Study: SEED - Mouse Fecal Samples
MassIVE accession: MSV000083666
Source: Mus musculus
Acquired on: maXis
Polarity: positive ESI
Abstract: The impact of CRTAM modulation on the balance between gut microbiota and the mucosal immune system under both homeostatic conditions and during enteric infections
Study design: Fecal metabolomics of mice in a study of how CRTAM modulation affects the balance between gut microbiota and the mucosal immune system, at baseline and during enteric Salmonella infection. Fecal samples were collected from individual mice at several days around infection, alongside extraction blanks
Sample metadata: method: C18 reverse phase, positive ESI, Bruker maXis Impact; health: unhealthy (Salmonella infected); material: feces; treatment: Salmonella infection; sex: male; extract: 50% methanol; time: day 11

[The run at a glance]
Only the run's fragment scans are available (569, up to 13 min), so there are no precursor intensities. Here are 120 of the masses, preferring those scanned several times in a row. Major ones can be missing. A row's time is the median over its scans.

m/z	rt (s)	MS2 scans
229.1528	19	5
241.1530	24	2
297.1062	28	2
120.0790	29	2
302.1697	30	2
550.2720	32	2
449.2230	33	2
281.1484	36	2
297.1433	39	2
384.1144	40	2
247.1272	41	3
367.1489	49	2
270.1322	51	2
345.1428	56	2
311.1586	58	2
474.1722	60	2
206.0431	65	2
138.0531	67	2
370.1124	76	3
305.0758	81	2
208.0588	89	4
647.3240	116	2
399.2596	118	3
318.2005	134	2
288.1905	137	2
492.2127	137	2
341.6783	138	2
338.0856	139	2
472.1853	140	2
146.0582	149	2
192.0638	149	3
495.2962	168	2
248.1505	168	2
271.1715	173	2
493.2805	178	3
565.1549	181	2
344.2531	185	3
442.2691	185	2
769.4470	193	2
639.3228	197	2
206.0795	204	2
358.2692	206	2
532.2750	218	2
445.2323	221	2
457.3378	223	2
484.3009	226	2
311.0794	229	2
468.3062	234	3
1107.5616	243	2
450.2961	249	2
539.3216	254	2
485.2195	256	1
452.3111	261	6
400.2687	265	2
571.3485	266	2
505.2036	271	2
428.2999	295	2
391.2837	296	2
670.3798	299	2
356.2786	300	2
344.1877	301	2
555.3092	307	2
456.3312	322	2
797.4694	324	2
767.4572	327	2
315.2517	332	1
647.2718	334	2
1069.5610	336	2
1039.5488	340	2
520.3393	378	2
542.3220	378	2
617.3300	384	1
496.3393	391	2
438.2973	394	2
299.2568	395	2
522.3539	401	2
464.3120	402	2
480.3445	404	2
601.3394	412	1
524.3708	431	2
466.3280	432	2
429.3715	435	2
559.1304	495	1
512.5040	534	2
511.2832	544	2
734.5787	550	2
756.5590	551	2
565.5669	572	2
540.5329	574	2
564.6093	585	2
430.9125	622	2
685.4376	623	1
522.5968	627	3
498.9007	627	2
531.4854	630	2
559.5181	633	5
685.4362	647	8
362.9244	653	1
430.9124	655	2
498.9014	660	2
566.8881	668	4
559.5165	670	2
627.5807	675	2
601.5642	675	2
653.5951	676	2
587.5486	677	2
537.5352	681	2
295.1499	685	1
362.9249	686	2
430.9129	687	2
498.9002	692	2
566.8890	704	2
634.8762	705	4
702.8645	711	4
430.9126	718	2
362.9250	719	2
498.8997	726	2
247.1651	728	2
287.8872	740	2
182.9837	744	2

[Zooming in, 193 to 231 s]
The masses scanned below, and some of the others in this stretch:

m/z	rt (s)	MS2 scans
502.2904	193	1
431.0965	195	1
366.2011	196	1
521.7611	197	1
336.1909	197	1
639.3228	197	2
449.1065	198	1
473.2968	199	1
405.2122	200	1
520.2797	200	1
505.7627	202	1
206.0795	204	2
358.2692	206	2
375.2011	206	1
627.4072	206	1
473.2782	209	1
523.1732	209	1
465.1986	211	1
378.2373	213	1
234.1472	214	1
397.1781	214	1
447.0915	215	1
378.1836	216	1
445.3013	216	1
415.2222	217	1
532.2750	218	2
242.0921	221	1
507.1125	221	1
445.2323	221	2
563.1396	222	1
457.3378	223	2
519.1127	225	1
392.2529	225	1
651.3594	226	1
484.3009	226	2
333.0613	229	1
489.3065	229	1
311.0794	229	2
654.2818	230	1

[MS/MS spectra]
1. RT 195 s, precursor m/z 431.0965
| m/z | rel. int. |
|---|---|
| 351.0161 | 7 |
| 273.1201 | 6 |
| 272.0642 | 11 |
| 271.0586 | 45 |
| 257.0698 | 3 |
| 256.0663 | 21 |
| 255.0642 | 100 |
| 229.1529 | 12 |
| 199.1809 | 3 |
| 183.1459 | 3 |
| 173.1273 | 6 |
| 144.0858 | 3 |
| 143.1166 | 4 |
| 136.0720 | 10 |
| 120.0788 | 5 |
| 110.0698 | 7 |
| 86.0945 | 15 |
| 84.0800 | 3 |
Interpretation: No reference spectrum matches. No confident formula. Mass differences fit C6H8O6 to 255.0642. Small ions: 86.0945 C5H12N+.

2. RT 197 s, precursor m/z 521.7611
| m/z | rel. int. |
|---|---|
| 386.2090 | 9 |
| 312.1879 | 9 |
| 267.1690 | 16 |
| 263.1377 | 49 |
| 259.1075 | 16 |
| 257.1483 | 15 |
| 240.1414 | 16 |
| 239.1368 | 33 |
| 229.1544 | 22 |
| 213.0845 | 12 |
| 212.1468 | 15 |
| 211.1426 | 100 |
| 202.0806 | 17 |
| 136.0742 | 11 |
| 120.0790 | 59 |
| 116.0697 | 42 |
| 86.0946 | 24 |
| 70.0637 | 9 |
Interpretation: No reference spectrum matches. No confident formula. Small ions: 116.0697 C5H10NO2+, 86.0946 C5H12N+, 70.0637 C4H8N+.

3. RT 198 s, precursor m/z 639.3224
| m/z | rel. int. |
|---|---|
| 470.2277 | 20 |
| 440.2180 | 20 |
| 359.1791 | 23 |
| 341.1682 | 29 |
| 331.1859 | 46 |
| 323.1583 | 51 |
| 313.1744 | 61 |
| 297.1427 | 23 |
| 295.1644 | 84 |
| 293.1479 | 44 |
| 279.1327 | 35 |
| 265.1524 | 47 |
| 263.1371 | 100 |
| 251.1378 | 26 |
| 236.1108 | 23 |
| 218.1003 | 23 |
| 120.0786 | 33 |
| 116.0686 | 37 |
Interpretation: Ion formula probably C30H47N4O11+. (p = 0.64).
Chance of each structure for C30H46N4O11 [M+H]+: CC(C)CC(NC(=O)C(NCC(=O)C(O)C(O)C(O)CO)C(C)O)C(=O)NC(Cc1ccccc1)C(=O)N1CCCC1C(=O)O (in silico) 0.14 | other 0.86
Annotated peaks: 116.0686 = C5H10NO2+ | 120.0786 = C8H10N+ | 218.1003 = C9H16NO5+ | 236.1108 = C9H18NO6+ | 251.1378 = C13H19N2O3+ | 263.1371 = C14H19N2O3+ | 265.1524 = C14H21N2O3+ | 297.1427 = C14H21N2O5+ | 440.2180 = C17H34N3O10+ loss of C13H13NO | 470.2277 = C18H36N3O11+ loss of C12H11N

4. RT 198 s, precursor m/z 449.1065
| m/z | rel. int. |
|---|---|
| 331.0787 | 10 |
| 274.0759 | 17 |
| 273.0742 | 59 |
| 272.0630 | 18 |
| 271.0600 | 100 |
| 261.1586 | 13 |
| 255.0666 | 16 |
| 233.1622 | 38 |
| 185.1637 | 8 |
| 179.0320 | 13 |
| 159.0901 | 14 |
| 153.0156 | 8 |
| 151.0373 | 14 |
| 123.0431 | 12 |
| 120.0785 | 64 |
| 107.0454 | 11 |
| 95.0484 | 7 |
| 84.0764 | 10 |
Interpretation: Composition C21H21O11+; not identified further.

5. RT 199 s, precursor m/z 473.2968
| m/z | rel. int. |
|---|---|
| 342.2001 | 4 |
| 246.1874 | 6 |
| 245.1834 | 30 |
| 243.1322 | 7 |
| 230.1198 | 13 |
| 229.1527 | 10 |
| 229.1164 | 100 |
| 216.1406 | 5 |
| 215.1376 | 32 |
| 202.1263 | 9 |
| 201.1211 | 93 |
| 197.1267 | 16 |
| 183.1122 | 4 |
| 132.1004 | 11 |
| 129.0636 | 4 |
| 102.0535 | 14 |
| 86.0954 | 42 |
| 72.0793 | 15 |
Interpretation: C22H41N4O7+; most likely C22H40N4O7 as [M+H]+. No structure assigned. (p = 0.94).
Annotated peaks: 72.0793 = C4H10N+ | 86.0954 = C5H12N+ | 102.0535 = C4H8NO2+ | 129.0636 = C5H9N2O2+ | 132.1004 = C6H14NO2+ | 183.1122 = C9H15N2O2+ | 197.1267 = C10H17N2O2+ | 201.1211 = C9H17N2O3+ | 215.1376 = C10H19N2O3+ | 229.1164 = C10H17N2O4+ | 229.1527 = C11H21N2O3+ | 243.1322 = C11H19N2O4+ | 245.1834 = C12H25N2O3+

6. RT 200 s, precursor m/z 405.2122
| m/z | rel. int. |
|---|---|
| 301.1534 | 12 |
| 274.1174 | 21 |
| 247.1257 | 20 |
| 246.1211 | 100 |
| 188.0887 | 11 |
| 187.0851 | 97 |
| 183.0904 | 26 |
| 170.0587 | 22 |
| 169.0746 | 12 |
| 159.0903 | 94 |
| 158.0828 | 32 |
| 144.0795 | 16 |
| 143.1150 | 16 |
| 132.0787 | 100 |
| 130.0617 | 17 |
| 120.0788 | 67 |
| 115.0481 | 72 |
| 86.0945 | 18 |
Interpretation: Tentatively CCC(C)C(NC(=O)C(Cc1c[nH]c2ccccc12)NC(=O)C(N)CO)C(=O)O or a related isomer (C20H28N4O5, [M+H]+). (p = 0.52).
Chance of each structure for C20H28N4O5 [M+H]+: CCC(C)C(NC(=O)C(Cc1c[nH]c2ccccc12)NC(=O)C(N)CO)C(=O)O 0.18 | CC(C)CC(NC(=O)C(Cc1c[nH]c2ccccc12)NC(=O)C(N)CO)C(=O)O 0.10 | other 0.72
Annotated peaks: 86.0945 = C5H12N+ | 115.0481 = C4H7N2O2+ | 120.0788 = C8H10N+ | 132.0787 = C9H10N+ | 143.1150 = C7H15N2O+ | 144.0795 = C10H10N+ | 159.0903 = C10H11N2+ | 169.0746 = C11H9N2+ | 170.0587 = C11H8NO+ | 183.0904 = C12H11N2+ | 187.0851 = C11H11N2O+ | 246.1211 = C13H16N3O2+ loss of C7H13NO3 | 301.1534 = C17H21N2O3+ loss of C3H8N2O2

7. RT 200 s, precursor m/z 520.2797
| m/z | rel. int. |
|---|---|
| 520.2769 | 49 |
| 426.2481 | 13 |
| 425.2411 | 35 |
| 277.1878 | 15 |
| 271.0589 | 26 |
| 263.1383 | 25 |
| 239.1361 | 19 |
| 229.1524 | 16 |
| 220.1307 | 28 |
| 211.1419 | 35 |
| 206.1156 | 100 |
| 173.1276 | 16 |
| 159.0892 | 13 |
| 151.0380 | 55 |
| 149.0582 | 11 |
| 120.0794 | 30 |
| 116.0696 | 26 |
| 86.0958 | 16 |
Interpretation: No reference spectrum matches. No confident formula. Small ions: 116.0696 C5H10NO2+, 86.0958 C5H12N+. Commonly read as 86.0958 (leucine or isoleucine immonium), though other structures fit.

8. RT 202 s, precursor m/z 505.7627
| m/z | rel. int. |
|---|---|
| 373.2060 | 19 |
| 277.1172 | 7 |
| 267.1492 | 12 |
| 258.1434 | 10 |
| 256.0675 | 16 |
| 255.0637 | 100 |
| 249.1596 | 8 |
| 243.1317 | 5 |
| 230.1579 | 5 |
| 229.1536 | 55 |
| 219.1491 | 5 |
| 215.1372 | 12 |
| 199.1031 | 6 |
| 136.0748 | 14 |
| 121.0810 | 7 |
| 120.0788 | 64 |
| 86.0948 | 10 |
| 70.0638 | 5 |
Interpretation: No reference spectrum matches. No confident formula. Small ions: 86.0948 C5H12N+, 70.0638 C4H8N+.

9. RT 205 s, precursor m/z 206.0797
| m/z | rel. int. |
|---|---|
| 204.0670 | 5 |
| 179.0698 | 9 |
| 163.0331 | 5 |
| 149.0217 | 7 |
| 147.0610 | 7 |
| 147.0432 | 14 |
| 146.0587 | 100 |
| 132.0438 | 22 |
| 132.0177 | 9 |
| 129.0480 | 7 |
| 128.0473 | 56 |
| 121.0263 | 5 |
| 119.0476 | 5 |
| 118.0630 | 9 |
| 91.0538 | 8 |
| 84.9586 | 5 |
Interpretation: [M+H]+ of C11H11NO3; best candidate, uncertain: Methyl oxindole-3-acetate, COC(=O)CC1C(=O)Nc2ccccc21. (p = 0.67).
Chance of each structure for C11H11NO3 [M+H]+: Methyl oxindole-3-acetate, COC(=O)CC1C(=O)Nc2ccccc21 0.67 | 2-(4-oxo-2,3-dihydro-1H-quinolin-2-yl)acetic acid, O=C(O)CC1CC(=O)c2ccccc2N1 0.04 | other 0.29
Annotated peaks: 91.0538 = C7H7+ loss of C4H5NO3 | 118.0630 = C8H8N+ loss of C3H4O3 | 119.0476 = C8H7O+ loss of C3H5NO2 | 121.0263 = C7H5O2+ loss of C4H7NO | 128.0473 = C9H6N+ loss of C2H6O3 | 132.0438 = C8H6NO+ loss of C3H6O2 | 146.0587 = C9H8NO+ loss of C2H4O2 | 147.0432 = C9H7O2+ loss of C2H5NO | 149.0217 = C8H5O3+ loss of C3H7N | 179.0698 = C10H11O3+ loss of HCN

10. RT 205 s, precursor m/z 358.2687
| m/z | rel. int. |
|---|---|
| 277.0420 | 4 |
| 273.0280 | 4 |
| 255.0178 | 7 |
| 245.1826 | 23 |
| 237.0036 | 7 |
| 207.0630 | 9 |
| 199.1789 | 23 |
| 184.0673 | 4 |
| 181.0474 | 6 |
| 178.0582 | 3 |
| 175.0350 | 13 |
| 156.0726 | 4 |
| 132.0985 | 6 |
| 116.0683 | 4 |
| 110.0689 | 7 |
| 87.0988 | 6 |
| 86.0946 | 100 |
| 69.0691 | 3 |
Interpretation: C18H36N3O4+; most likely C18H35N3O4 as [M+H]+. No structure assigned. (p = 0.92).
Chance of each structure for C18H35N3O4 [M+H]+: Leu-leu-leu, CC(C)CC(N)C(=O)NC(CC(C)C)C(=O)NC(CC(C)C)C(=O)O 0.15 | Ile-Ile-Ile, CCC(C)C(N)C(=O)NC(C(=O)NC(C(=O)O)C(C)CC)C(C)CC 0.04 | other 0.81
Annotated peaks: 86.0946 = C5H12N+ | 110.0689 = C5H8N3+ | 116.0683 = C5H10NO2+ | 181.0474 = C9H9O4+ | 199.1789 = C11H23N2O+ loss of C7H13NO3 | 245.1826 = C12H25N2O3+ loss of C6H11NO

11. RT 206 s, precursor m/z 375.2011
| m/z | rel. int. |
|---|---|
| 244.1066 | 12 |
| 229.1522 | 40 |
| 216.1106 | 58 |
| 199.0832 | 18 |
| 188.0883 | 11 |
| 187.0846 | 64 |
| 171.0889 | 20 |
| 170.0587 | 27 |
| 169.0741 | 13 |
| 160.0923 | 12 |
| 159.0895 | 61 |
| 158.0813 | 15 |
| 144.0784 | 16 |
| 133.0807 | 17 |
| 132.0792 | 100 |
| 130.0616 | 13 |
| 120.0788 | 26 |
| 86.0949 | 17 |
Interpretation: Tentatively CCC(C)C(NC(=O)C(Cc1c[nH]c2ccccc12)NC(=O)CN)C(=O)O or a related isomer (C19H26N4O4, [M+H]+). (p = 0.51).
Chance of each structure for C19H26N4O4 [M+H]+: CCC(C)C(NC(=O)C(Cc1c[nH]c2ccccc12)NC(=O)CN)C(=O)O 0.14 | CC(C)CC(NC(=O)C(Cc1c[nH]c2ccccc12)NC(=O)CN)C(=O)O 0.14 | other 0.72
Annotated peaks: 86.0949 = C5H12N+ | 120.0788 = C8H10N+ | 132.0792 = C9H10N+ | 144.0784 = C10H10N+ | 159.0895 = C10H11N2+ | 169.0741 = C11H9N2+ | 170.0587 = C11H8NO+ | 171.0889 = C11H11N2+ | 187.0846 = C11H11N2O+ loss of C8H16N2O3 | 199.0832 = C12H11N2O+ loss of C7H16N2O3 | 216.1106 = C12H14N3O+ loss of C7H13NO3 | 229.1522 = C11H21N2O3+ loss of C8H6N2O | 244.1066 = C13H14N3O2+ loss of C6H13NO2

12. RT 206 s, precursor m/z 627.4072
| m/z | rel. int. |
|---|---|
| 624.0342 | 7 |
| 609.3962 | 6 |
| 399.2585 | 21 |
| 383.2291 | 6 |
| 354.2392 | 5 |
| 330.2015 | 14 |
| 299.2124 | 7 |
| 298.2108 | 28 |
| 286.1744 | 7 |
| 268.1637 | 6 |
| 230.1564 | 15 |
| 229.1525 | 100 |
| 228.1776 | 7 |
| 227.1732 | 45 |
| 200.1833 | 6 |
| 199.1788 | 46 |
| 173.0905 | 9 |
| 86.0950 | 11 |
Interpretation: C30H55N6O8+; most likely C30H54N6O8 as [M+H]+. No structure assigned. (p = 0.97). Likely class: Polypeptides.
Annotated peaks: 86.0950 = C5H12N+ | 173.0905 = C7H13N2O3+ | 199.1788 = C11H23N2O+ | 227.1732 = C12H23N2O2+ | 229.1525 = C11H21N2O3+ | 268.1637 = C13H22N3O3+ | 286.1744 = C13H24N3O4+ | 399.2585 = C19H35N4O5+ | 609.3962 = C30H53N6O7+ loss of H2O

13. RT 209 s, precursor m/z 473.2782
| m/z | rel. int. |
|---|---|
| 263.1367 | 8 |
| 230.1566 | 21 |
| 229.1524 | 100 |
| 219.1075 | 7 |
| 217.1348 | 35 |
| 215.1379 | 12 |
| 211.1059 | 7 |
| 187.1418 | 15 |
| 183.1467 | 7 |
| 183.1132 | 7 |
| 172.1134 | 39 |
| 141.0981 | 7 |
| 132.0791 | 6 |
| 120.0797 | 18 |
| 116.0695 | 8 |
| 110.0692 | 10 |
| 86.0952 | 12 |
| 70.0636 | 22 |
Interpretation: C22H41N4O5S+; most likely C22H40N4O5S as [M+H]+. No structure assigned. (p = 0.83).
Annotated peaks: 70.0636 = C4H8N+ | 86.0952 = C5H12N+ | 110.0692 = C5H8N3+ | 116.0695 = C5H10NO2+ | 120.0797 = C8H10N+ | 132.0791 = C9H10N+ | 172.1134 = C9H18NS+ | 183.1467 = C10H19N2O+ | 187.1418 = C9H19N2O2+ | 211.1059 = C10H15N2O3+ | 215.1379 = C10H19N2O3+ | 217.1348 = C10H21N2OS+ | 219.1075 = C7H15N4O4+ | 229.1524 = C11H21N2O3+ | 263.1367 = C14H19N2O3+

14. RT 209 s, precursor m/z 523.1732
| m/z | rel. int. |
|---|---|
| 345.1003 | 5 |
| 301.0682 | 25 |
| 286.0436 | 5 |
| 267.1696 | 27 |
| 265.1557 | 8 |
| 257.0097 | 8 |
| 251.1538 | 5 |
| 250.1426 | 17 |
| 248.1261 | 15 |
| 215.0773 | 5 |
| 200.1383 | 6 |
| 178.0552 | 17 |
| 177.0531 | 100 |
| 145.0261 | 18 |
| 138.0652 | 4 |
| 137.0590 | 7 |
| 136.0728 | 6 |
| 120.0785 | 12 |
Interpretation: C24H31N2O9S+; most likely C24H30N2O9S as [M+H]+. No structure assigned. (p = 0.91). Likely class: Cinnamic acids and derivatives. A better scan would help confirm this.
Chance of each structure for C24H30N2O9S [M+H]+: COc1cc(CCC(=O)NCCCCNC(=O)C=Cc2ccc(OS(=O)(=O)O)c(OC)c2)ccc1O (in silico) 0.17 | other 0.83
Annotated peaks: 120.0785 = C8H10N+ | 136.0728 = C8H10NO+ | 137.0590 = C8H9O2+ | 145.0261 = C9H5O2+ | 177.0531 = C10H9O3+ | 248.1261 = C14H18NO3+ | 257.0097 = C10H9O6S+ | 345.1003 = C21H17N2OS+

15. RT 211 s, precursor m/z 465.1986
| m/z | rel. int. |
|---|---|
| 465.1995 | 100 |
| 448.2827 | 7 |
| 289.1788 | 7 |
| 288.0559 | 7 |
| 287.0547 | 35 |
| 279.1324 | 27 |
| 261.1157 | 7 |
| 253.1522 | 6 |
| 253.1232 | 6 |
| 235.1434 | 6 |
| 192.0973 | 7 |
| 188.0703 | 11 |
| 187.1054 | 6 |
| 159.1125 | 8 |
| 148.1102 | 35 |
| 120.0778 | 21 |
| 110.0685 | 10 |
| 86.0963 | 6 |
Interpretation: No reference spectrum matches. No confident formula. Small ions: 86.0963 C5H12N+. Commonly read as 86.0963 (leucine or isoleucine immonium), though other structures fit.

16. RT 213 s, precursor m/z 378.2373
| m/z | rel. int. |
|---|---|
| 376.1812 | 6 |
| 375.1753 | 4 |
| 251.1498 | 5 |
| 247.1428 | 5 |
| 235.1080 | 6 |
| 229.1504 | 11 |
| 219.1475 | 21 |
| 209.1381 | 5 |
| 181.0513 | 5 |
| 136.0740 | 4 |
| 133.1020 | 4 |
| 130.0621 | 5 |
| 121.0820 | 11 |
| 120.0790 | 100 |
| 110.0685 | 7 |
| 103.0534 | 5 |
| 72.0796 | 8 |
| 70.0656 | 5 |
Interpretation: C20H32N3O4+; most likely C20H31N3O4 as [M+H]+. No structure assigned. (p = 0.96).
Chance of each structure for C20H31N3O4 [M+H]+: Phe-Val-Ile, CCC(C)C(NC(=O)C(NC(=O)C(N)Cc1ccccc1)C(C)C)C(=O)O 0.05 | Phe-Leu-Val, CC(C)CC(NC(=O)C(N)Cc1ccccc1)C(=O)NC(C(=O)O)C(C)C 0.05 | Phe-Ile-Val, CCC(C)C(NC(=O)C(N)Cc1ccccc1)C(=O)NC(C(=O)O)C(C)C 0.04 | other 0.86
Annotated peaks: 70.0656 = C4H8N+ | 72.0796 = C4H10N+ | 103.0534 = C8H7+ | 120.0790 = C8H10N+ | 219.1475 = C13H19N2O+ loss of C7H13NO3 | 229.1504 = C11H21N2O3+ loss of C9H11NO | 235.1080 = C17H15O+ | 247.1428 = C14H19N2O2+ loss of C6H13NO2

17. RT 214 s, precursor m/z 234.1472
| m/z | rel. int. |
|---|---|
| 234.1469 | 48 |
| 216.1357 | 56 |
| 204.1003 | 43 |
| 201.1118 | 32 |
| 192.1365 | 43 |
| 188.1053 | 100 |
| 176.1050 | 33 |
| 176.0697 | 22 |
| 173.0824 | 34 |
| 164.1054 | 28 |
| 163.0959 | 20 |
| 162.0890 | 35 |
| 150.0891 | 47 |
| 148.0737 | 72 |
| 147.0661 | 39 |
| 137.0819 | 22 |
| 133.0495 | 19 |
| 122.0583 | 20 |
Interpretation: Composition C14H20NO2+; not identified further. A better scan would help confirm this. (p = 0.91).
Annotated peaks: 122.0583 = C7H8NO+ loss of C7H12O | 148.0737 = C9H10NO+ loss of C5H10O | 150.0891 = C9H12NO+ loss of C5H8O | 162.0890 = C10H12NO+ loss of C4H8O | 164.1054 = C10H14NO+ loss of C4H6O | 176.0697 = C10H10NO2+ loss of C4H10 | 176.1050 = C11H14NO+ loss of C3H6O | 188.1053 = C12H14NO+ loss of C2H6O | 192.1365 = C12H18NO+ loss of C2H2O | 204.1003 = C12H14NO2+ loss of C2H6 | 216.1357 = C14H18NO+ loss of H2O | 234.1469 = C14H20NO2+ (precursor)

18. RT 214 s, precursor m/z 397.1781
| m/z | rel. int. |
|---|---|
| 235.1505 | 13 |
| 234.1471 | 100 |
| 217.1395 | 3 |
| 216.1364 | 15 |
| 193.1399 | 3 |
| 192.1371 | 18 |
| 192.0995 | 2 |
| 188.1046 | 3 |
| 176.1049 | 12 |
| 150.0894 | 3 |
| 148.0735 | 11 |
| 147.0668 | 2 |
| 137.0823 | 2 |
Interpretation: Ion formula probably C19H29N2O5S+. (p = 0.56).
Annotated peaks: 148.0735 = C9H10NO+ | 176.1049 = C11H14NO+ | 192.1371 = C12H18NO+ | 216.1364 = C14H18NO+ loss of C5H11NO4S | 234.1471 = C14H20NO2+ loss of C5H9NO3S

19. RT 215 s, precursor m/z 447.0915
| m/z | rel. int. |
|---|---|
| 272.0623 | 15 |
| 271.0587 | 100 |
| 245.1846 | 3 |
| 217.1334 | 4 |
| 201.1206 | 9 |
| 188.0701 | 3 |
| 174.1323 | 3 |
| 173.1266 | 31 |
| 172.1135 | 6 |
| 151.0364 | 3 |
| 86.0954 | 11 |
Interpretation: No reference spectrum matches. Formula candidates: C18H24KN4O3S2+ 0.65. Top candidate: [M+K]+ of C18H24N4O3S2. Assuming C18H24KN4O3S2+: fragment formulas: 201.1206 C9H17N2O3+, 173.1266 C8H17N2O2+, 172.1135 C9H18NS+, 86.0954 C5H12N+.

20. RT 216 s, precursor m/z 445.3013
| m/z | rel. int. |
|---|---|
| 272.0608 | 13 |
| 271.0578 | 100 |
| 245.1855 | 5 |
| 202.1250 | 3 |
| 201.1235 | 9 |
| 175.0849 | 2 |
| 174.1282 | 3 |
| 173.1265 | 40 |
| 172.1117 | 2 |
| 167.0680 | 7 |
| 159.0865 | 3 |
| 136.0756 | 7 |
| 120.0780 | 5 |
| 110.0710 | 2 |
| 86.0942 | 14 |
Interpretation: Composition C21H41N4O6+; not identified further. A better scan would help confirm this. Some main peaks are unassigned, so the spectrum may be mixed.

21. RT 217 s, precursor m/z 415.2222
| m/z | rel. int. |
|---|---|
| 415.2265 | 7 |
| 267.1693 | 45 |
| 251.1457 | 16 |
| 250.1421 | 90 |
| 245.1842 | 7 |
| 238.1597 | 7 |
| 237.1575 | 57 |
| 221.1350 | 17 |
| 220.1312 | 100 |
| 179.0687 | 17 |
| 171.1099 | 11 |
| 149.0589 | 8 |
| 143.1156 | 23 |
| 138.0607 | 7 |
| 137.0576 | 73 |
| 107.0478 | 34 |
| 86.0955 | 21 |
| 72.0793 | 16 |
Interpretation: C23H31N2O5+; most likely C23H30N2O5 as [M+H]+. No structure assigned. (p = 0.96). Likely class: Phenols.
Chance of each structure for C23H30N2O5 [M+H]+: COc1cc(CCC(=O)NCCCCNC(=O)CCc2ccc(O)cc2)ccc1O (in silico) 0.20 | other 0.80
Annotated peaks: 72.0793 = C4H10N+ | 86.0955 = C5H12N+ | 107.0478 = C7H7O+ | 137.0576 = C8H9O2+ | 143.1156 = C7H15N2O+ | 149.0589 = C9H9O2+ | 171.1099 = C8H15N2O2+ | 179.0687 = C10H11O3+ | 220.1312 = C13H18NO2+ loss of C10H13NO3 | 237.1575 = C13H21N2O2+ loss of C10H10O3 | 245.1842 = C12H25N2O3+ loss of C11H6O2 | 250.1421 = C14H20NO3+ loss of C9H11NO2

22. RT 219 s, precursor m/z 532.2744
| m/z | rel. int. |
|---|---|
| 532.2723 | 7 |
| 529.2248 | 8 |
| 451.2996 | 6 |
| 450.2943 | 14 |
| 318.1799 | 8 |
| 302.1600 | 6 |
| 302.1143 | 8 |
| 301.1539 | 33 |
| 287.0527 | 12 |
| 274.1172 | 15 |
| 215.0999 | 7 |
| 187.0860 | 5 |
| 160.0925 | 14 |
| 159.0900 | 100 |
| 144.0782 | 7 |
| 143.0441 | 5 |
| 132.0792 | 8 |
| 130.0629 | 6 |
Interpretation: C26H38N5O7+; most likely C26H37N5O7 as [M+H]+. No structure assigned. (p = 0.89).
Chance of each structure for C26H37N5O7 [M+H]+: CCC(C)C(NC(=O)C(Cc1c[nH]c2ccccc12)NC(=O)C(CC(=O)O)NC(=O)C(N)C(C)C)C(=O)O (in silico) 0.08 | CC(C)CC(NC(=O)C(Cc1c[nH]c2ccccc12)NC(=O)C(CC(=O)O)NC(=O)C(N)C(C)C)C(=O)O (in silico) 0.04 | other 0.88
Annotated peaks: 130.0629 = C9H8N+ | 132.0792 = C9H10N+ | 143.0441 = C5H7N2O3+ | 144.0782 = C10H10N+ | 159.0900 = C10H11N2+ | 187.0860 = C11H11N2O+ | 215.0999 = C9H15N2O4+ | 301.1539 = C17H21N2O3+ | 532.2723 = C26H38N5O7+ (precursor)

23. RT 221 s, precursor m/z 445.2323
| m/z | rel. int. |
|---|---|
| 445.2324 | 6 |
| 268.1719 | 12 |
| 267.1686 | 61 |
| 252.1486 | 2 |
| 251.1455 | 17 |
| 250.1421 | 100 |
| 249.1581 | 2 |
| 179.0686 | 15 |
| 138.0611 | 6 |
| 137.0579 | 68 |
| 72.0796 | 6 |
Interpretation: [M+H]+ of C24H32N2O6; best candidate, uncertain: JBIR-94, COc1cc(CCC(=O)NCCCCNC(=O)CCc2ccc(O)c(OC)c2)ccc1O. (p = 0.69).
Chance of each structure for C24H32N2O6 [M+H]+: JBIR-94, COc1cc(CCC(=O)NCCCCNC(=O)CCc2ccc(O)c(OC)c2)ccc1O 0.69 | other 0.31
Annotated peaks: 72.0796 = C4H10N+ | 137.0579 = C8H9O2+ | 179.0686 = C10H11O3+ | 250.1421 = C14H20NO3+ loss of C10H13NO3 | 267.1686 = C14H23N2O3+ loss of C10H10O3 | 445.2324 = C24H33N2O6+ (precursor)

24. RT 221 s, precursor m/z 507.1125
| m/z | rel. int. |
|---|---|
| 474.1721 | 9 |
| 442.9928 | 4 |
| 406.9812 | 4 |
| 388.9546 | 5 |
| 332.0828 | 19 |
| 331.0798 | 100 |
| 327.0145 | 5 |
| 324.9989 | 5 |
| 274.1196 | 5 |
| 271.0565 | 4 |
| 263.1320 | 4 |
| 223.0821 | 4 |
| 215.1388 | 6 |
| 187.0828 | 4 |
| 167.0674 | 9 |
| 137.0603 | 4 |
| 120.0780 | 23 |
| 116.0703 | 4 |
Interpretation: Ion formula probably C23H23O13+. (p = 0.57).
Chance of each structure for C23H22O13 [M+H]+: 7-GlcA tricin, COc1cc(-c2cc(=O)c3c(O)cc(OC4OC(C(=O)O)C(O)C(O)C4O)cc3o2)cc(OC)c1O 0.24 | other 0.76
Annotated peaks: 167.0674 = C9H11O3+ | 271.0565 = C15H11O5+ | 324.9989 = C9H9O13+ loss of C14H14 | 327.0145 = C9H11O13+ loss of C14H12 | 331.0798 = C17H15O7+ loss of C6H8O6

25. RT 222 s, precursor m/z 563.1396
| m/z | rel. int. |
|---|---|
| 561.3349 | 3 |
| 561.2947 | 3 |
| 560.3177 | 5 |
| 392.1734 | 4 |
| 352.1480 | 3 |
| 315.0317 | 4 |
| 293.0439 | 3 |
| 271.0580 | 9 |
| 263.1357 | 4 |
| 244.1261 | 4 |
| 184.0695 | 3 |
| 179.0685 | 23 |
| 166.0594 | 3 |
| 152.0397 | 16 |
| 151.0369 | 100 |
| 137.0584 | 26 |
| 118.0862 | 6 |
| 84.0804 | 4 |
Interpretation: Ion formula probably C26H27O14+. (p = 0.59).
Annotated peaks: 137.0584 = C8H9O2+ | 151.0369 = C8H7O3+ | 179.0685 = C10H11O3+ | 271.0580 = C15H11O5+ | 315.0317 = C12H11O10+

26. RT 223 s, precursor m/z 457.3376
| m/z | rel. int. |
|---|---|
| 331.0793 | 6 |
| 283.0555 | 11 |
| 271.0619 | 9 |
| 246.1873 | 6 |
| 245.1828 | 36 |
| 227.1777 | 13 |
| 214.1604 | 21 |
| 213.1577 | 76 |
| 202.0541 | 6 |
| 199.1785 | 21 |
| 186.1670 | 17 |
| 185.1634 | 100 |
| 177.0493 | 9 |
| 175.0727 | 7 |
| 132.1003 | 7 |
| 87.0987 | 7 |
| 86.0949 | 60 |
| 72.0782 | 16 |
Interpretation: C23H45N4O5+; most likely C23H44N4O5 as [M+H]+. No structure assigned. (p = 0.96).
Annotated peaks: 86.0949 = C5H12N+ | 132.1003 = C6H14NO2+ | 175.0727 = C11H11O2+ | 177.0493 = C5H9N2O5+ | 185.1634 = C10H21N2O+ | 199.1785 = C11H23N2O+ | 213.1577 = C11H21N2O2+ | 227.1777 = C17H23+ | 245.1828 = C12H25N2O3+

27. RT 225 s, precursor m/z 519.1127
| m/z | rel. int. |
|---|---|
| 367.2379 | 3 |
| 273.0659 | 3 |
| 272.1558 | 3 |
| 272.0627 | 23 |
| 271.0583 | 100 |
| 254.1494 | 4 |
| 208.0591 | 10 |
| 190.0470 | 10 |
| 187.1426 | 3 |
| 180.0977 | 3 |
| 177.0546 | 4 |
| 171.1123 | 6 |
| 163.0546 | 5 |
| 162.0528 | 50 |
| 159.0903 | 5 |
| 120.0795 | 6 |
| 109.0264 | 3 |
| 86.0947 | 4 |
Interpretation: Composition C24H23O13+; not identified further. (p = 0.96).
Annotated peaks: 271.0583 = C15H11O5+

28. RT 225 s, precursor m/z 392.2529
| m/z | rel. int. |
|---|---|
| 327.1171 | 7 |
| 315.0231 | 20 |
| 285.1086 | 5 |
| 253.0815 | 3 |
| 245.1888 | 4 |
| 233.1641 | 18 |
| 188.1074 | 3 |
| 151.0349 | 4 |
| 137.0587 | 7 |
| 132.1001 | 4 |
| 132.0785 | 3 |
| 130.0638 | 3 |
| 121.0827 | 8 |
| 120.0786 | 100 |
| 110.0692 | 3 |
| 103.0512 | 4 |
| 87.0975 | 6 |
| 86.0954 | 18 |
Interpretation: Tentatively Phe-Ile-Leu, CCC(C)C(NC(=O)C(N)Cc1ccccc1)C(=O)NC(CC(C)C)C(=O)O or a related isomer (C21H33N3O4, [M+H]+). (p = 0.52). Likely class: Polypeptides.
Annotated peaks: 86.0954 = C5H12N+ | 120.0786 = C8H10N+ | 132.1001 = C6H14NO2+ | 137.0587 = C8H9O2+ | 233.1641 = C14H21N2O+ loss of C7H13NO3 | 245.1888 = C17H25O+ loss of C4H9N3O3

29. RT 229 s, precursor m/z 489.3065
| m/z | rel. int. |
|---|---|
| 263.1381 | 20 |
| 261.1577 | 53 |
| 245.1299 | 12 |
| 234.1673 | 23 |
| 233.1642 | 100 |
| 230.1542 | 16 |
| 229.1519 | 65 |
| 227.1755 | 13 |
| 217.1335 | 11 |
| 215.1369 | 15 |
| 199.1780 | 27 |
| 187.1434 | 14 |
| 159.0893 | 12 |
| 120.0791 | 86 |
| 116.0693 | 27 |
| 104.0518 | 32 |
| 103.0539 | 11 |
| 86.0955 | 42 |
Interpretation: C26H41N4O5+; most likely C26H40N4O5 as [M+H]+. No structure assigned. (p = 0.76).
Annotated peaks: 86.0955 = C5H12N+ | 103.0539 = C8H7+ | 116.0693 = C5H10NO2+ | 120.0791 = C8H10N+ | 159.0893 = C10H11N2+ | 187.1434 = C9H19N2O2+ | 199.1780 = C11H23N2O+ | 215.1369 = C10H19N2O3+ | 227.1755 = C17H23+ | 229.1519 = C11H21N2O3+ | 233.1642 = C14H21N2O+ | 245.1299 = C19H17+ | 261.1577 = C15H21N2O2+

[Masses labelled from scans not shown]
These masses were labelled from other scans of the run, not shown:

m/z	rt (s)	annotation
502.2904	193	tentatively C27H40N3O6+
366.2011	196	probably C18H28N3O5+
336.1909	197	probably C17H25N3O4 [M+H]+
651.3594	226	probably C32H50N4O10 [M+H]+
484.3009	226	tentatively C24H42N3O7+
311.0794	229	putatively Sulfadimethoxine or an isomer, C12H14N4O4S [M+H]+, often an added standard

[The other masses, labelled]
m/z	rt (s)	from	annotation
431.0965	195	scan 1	not assigned
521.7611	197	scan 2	not assigned
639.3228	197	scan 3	tentatively C30H47N4O11+
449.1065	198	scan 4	probably C21H21O11+
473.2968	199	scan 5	probably C22H40N4O7 [M+H]+
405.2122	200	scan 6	tentatively CCC(C)C(NC(=O)C(Cc1c[nH]c2ccccc12)NC(=O)C(N)CO)C(=O)O or an isomer, C20H28N4O5 [M+H]+
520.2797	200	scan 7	not assigned
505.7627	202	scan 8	not assigned
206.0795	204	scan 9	tentatively Methyl oxindole-3-acetate, C11H11NO3 [M+H]+
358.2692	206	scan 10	probably C18H35N3O4 [M+H]+
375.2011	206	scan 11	tentatively CCC(C)C(NC(=O)C(Cc1c[nH]c2ccccc12)NC(=O)CN)C(=O)O or an isomer, C19H26N4O4 [M+H]+
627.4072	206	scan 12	probably C30H54N6O8 [M+H]+
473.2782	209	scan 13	probably C22H40N4O5S [M+H]+
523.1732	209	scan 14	probably C24H30N2O9S [M+H]+
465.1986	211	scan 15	not assigned
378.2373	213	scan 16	probably C20H31N3O4 [M+H]+
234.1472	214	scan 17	probably C14H20NO2+
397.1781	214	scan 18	tentatively C19H29N2O5S+
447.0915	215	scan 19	not assigned
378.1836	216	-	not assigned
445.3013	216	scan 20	probably C21H41N4O6+ (the spectrum may be mixed)
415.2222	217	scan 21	probably C23H30N2O5 [M+H]+
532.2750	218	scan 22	probably C26H37N5O7 [M+H]+
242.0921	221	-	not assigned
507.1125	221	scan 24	tentatively C23H23O13+
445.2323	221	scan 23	tentatively JBIR-94, C24H32N2O6 [M+H]+
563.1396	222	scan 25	tentatively C26H27O14+
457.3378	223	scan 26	probably C23H44N4O5 [M+H]+
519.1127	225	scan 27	C24H23O13+
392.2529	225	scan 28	tentatively Phe-Ile-Leu or an isomer, C21H33N3O4 [M+H]+
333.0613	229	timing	probably [M+Na]+ of the molecule that gives 311.0794 (putatively Sulfadimethoxine or an isomer), often an added standard
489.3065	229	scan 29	probably C26H40N4O5 [M+H]+
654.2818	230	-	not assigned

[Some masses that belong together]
- At 229 s, 2 masses probably come from one molecule, putatively Sulfadimethoxine or an isomer (C12H14N4O4S), often an added standard: 311.0794 [M+H]+ and 333.0613 [M+Na]+.